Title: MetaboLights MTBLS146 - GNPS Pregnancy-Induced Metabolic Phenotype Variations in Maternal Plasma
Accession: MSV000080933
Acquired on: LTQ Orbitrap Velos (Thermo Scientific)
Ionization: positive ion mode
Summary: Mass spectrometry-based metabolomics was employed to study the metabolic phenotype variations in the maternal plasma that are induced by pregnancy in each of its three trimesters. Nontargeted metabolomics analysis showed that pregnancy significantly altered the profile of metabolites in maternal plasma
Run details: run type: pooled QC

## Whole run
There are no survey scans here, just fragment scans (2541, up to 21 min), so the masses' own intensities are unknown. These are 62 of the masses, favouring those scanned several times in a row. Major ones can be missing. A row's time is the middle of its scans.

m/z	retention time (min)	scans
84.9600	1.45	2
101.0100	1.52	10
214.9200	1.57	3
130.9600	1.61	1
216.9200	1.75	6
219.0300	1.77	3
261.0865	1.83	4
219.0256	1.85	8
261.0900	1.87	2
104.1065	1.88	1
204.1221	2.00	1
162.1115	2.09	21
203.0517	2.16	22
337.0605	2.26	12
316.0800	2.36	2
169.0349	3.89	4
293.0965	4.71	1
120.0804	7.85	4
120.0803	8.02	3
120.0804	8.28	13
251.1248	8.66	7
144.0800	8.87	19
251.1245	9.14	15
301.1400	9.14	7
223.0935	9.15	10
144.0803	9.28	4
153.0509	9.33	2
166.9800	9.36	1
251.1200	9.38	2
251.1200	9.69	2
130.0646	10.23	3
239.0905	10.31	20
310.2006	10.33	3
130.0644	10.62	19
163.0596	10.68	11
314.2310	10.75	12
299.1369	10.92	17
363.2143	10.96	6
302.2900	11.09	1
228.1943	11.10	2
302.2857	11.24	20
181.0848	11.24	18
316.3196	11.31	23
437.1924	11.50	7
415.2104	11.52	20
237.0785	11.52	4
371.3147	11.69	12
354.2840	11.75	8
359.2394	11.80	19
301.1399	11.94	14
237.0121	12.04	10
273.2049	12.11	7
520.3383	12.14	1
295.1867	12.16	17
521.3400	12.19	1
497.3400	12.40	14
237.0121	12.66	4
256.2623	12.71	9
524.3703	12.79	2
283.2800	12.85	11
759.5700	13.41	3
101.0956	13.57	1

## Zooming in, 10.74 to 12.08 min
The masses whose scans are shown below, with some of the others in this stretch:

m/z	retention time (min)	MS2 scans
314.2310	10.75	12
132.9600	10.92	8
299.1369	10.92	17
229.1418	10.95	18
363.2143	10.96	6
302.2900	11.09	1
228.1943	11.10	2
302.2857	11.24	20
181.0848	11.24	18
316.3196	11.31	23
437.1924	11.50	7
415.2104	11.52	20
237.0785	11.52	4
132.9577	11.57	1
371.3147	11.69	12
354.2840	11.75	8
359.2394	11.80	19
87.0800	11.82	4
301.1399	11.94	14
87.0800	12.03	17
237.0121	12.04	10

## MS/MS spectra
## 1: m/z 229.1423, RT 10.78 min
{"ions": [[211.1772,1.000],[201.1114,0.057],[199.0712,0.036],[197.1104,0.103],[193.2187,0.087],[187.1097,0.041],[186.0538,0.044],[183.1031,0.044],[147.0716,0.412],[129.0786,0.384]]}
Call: Ion formula probably C12H21O4+. This scan alone may not settle the call. Some main peaks are unassigned, so the spectrum may be mixed.

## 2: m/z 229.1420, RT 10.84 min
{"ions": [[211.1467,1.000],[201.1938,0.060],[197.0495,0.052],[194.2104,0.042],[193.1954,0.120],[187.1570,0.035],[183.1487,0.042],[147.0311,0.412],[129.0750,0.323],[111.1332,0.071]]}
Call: Ion formula probably C12H21O4+. This scan alone may not settle the call. Some main peaks are unassigned, so the spectrum may be mixed.

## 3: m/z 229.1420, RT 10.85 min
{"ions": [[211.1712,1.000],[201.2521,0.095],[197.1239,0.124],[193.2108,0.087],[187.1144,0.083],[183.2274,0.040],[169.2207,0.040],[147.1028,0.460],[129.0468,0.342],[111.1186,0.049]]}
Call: Ion formula probably C12H21O4+. This scan alone may not settle the call. Some main peaks are unassigned, so the spectrum may be mixed.

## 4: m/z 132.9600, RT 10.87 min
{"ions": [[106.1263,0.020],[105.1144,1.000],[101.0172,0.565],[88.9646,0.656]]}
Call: Likely inorganic or metal-containing ion. This scan alone may not settle the call.

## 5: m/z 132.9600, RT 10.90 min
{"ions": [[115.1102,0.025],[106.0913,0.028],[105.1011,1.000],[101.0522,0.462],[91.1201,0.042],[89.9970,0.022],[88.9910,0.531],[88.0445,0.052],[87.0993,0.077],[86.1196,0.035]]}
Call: Likely inorganic or metal-containing ion. This scan alone may not settle the call.

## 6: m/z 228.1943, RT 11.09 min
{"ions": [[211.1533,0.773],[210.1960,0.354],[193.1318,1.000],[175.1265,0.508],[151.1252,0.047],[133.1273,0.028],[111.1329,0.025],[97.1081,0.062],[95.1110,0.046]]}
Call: Ion formula probably C13H26NO2+. This scan alone may not settle the call. Some main peaks are unassigned, so the spectrum may be mixed.

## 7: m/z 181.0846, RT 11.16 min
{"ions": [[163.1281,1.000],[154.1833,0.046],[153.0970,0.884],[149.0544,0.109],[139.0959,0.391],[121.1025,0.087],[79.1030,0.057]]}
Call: Ion formula probably C10H13O3+. This scan alone may not settle the call. Some main peaks are unassigned, so the spectrum may be mixed.

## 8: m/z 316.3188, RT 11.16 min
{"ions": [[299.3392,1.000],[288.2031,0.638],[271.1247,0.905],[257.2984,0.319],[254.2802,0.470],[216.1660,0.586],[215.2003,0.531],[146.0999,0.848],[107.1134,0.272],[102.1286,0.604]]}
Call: Ion formula probably C19H42NO2+. This scan alone may not settle the call. Some main peaks are unassigned, so the spectrum may be mixed.

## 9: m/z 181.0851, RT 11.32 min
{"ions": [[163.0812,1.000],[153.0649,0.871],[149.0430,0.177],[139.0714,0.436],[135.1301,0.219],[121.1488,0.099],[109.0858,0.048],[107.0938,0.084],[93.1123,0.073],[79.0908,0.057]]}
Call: Ion formula probably C10H13O3+. This scan alone may not settle the call. Some main peaks are unassigned, so the spectrum may be mixed.

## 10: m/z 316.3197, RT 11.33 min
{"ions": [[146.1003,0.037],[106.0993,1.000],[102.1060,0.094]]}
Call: Ion formula probably C19H42NO2+. This scan alone may not settle the call. Some main peaks are unassigned, so the spectrum may be mixed.

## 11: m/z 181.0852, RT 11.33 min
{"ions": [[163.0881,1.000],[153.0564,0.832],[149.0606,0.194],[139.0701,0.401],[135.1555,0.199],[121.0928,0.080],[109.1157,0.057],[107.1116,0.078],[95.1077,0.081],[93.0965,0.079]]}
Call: Ion formula probably C10H13O3+. This scan alone may not settle the call. Some main peaks are unassigned, so the spectrum may be mixed.

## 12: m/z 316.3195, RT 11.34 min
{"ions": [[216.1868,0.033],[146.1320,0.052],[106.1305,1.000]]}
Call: Ion formula probably C19H42NO2+. This scan alone may not settle the call. Some main peaks are unassigned, so the spectrum may be mixed.

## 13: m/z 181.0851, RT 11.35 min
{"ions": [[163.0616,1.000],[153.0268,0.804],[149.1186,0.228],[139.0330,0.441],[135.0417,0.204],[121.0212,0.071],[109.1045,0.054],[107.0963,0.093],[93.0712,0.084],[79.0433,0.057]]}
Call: Ion formula probably C10H13O3+. This scan alone may not settle the call. Some main peaks are unassigned, so the spectrum may be mixed.

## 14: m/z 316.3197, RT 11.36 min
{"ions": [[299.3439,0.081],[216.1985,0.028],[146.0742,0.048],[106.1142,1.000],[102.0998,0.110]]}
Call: Ion formula probably C19H42NO2+. This scan alone may not settle the call. Some main peaks are unassigned, so the spectrum may be mixed.

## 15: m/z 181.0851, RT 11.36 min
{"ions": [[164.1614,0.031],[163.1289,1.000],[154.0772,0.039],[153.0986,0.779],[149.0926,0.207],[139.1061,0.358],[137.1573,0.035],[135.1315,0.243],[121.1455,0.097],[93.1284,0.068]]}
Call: Ion formula probably C10H13O3+. This scan alone may not settle the call. Some main peaks are unassigned, so the spectrum may be mixed.

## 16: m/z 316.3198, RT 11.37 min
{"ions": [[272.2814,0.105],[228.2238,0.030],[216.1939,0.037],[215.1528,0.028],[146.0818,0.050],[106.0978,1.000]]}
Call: Ion formula probably C19H42NO2+. This scan alone may not settle the call. Some main peaks are unassigned, so the spectrum may be mixed.

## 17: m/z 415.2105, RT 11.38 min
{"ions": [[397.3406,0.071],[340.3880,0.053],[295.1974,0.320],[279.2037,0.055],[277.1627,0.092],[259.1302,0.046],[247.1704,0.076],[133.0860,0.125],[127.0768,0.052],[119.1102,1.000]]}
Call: Ion formula probably C24H31O6+. This scan alone may not settle the call. Some main peaks are unassigned, so the spectrum may be mixed.

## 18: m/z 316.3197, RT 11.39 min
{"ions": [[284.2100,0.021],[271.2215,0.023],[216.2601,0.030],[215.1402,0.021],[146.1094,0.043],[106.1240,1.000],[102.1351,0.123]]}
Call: Ion formula probably C19H42NO2+. This scan alone may not settle the call. Some main peaks are unassigned, so the spectrum may be mixed.

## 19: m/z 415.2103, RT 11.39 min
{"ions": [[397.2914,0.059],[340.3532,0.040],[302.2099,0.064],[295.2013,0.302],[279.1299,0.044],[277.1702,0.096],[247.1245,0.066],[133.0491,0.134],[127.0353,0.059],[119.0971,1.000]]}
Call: Ion formula probably C24H31O6+. This scan alone may not settle the call. Some main peaks are unassigned, so the spectrum may be mixed.

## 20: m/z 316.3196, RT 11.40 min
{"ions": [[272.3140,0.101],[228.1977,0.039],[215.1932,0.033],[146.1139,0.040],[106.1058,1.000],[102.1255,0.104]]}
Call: Ion formula probably C19H42NO2+. This scan alone may not settle the call. Some main peaks are unassigned, so the spectrum may be mixed.

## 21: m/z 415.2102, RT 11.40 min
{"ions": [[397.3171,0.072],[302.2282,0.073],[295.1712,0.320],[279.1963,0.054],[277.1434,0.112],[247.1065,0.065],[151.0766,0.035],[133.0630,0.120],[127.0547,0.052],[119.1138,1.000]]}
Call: Ion formula probably C24H31O6+. This scan alone may not settle the call. Some main peaks are unassigned, so the spectrum may be mixed.

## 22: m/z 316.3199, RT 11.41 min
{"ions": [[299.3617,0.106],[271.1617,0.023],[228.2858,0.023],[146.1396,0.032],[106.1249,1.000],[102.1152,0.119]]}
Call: Ion formula probably C19H42NO2+. This scan alone may not settle the call. Some main peaks are unassigned, so the spectrum may be mixed.

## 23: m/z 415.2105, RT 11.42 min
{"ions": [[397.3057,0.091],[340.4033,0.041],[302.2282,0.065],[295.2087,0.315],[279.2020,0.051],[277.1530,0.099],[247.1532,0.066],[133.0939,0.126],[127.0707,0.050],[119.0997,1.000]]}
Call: Ion formula probably C24H31O6+. This scan alone may not settle the call. Some main peaks are unassigned, so the spectrum may be mixed.

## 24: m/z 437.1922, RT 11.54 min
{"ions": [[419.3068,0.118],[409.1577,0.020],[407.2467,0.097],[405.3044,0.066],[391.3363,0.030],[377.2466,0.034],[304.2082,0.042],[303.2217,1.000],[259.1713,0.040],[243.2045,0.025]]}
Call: Ion formula probably C24H30NaO6+. Another ion of the same compound would help confirm this. Some main peaks are unassigned, so the spectrum may be mixed.

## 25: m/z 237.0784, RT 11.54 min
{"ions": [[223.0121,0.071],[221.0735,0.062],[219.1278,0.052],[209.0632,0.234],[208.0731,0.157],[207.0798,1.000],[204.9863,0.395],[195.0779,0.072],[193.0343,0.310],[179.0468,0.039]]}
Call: Likely siloxane background ion. This scan alone may not settle the call.

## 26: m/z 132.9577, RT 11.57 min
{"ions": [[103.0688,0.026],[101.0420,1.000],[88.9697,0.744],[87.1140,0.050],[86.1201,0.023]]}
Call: Likely inorganic or metal-containing ion. This scan alone may not settle the call.

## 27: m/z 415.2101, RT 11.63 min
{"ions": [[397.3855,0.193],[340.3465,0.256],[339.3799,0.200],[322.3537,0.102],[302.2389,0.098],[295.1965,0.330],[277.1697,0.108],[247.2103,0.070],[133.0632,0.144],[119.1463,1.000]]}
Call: Ion formula probably C24H31O6+. This scan alone may not settle the call. Some main peaks are unassigned, so the spectrum may be mixed.

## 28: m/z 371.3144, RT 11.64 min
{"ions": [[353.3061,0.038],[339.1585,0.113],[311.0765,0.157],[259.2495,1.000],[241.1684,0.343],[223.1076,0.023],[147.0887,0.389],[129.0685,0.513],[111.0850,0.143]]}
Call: Ion formula probably C22H43O4+. This scan alone may not settle the call. Some main peaks are unassigned, so the spectrum may be mixed.

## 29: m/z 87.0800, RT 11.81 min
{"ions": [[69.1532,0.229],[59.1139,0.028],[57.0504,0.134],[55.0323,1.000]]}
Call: The ion is C5H11O+. This scan alone may not settle the call. Some main peaks are unassigned, so the spectrum may be mixed.

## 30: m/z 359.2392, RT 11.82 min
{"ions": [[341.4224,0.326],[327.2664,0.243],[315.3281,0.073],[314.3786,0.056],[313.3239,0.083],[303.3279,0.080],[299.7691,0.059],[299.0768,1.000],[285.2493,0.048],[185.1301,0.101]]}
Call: Likely siloxane background ion. This scan alone may not settle the call.

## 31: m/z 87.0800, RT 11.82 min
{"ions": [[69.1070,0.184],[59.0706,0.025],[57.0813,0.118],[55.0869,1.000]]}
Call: Ion formula probably C5H11O+. This scan alone may not settle the call. Some main peaks are unassigned, so the spectrum may be mixed.

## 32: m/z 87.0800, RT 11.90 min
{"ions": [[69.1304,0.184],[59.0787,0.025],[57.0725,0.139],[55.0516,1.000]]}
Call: The ion is C5H11O+. This scan alone may not settle the call. Some main peaks are unassigned, so the spectrum may be mixed.

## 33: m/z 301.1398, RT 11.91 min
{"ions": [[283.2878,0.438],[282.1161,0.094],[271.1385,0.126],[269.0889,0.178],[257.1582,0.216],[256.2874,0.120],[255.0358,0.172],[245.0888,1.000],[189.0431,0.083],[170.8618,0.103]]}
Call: Ion formula probably C16H22NaO4+. Another ion of the same compound would help confirm this. Some main peaks are unassigned, so the spectrum may be mixed.

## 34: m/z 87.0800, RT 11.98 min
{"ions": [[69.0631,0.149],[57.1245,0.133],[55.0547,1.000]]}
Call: Neutral losses: CH4O to 55.0547. Likely formula C5H10O ([M+H]+, ion C5H11O+). This scan alone may not settle the call.
Chance of each structure for C5H10O [M+H]+:
  16% Isovaleraldehyde, CC(C)CC=O
  8% 2-methylbutanal, CCC(C)C=O
  5% 2-methyl-3-buten-2-ol, C=CC(C)(C)O
  3% 2-penten-1-ol, CCC=CCO
  68% something else

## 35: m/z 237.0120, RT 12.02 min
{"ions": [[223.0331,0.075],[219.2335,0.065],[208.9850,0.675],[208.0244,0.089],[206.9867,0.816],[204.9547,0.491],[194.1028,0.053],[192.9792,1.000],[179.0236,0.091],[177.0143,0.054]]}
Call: Likely inorganic or metal-containing ion. This scan alone may not settle the call.

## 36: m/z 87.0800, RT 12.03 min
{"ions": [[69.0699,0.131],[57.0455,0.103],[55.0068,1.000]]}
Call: Neutral losses: H2O to 69.0699. The ion is C5H11O+. This scan alone may not settle the call. Some main peaks are unassigned, so the spectrum may be mixed.

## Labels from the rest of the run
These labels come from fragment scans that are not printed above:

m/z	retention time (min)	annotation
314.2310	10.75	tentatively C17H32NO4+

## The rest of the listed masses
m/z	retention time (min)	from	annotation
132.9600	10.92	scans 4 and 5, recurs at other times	probably an inorganic or metal-containing ion (perhaps background, or a peak's tail)
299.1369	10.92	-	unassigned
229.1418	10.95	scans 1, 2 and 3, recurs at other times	tentatively C12H21O4+ (the spectrum may be mixed) (perhaps background, or a peak's tail)
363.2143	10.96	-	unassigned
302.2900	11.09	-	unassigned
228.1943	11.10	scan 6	tentatively C13H26NO2+ (the spectrum may be mixed)
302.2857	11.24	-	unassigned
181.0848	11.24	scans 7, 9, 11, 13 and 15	tentatively C10H13O3+ (the spectrum may be mixed)
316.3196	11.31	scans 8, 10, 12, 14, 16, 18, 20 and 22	tentatively C19H42NO2+ (the spectrum may be mixed)
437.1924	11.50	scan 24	tentatively C24H30NaO6+ (the spectrum may be mixed)
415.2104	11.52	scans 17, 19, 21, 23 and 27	tentatively C24H31O6+ (the spectrum may be mixed)
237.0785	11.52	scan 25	probably a siloxane background ion
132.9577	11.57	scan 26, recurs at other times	probably an inorganic or metal-containing ion (perhaps background, or a peak's tail)
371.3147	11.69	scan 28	tentatively C22H43O4+ (the spectrum may be mixed)
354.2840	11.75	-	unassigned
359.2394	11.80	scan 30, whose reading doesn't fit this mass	unassigned
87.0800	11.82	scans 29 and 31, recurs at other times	probably C5H11O+ (the spectrum may be mixed) (perhaps background, or a peak's tail)
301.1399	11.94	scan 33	tentatively C16H22NaO4+ (the spectrum may be mixed)
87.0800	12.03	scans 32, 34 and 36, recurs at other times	probably C5H10O [M+H]+ (perhaps background, or a peak's tail)
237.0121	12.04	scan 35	probably an inorganic or metal-containing ion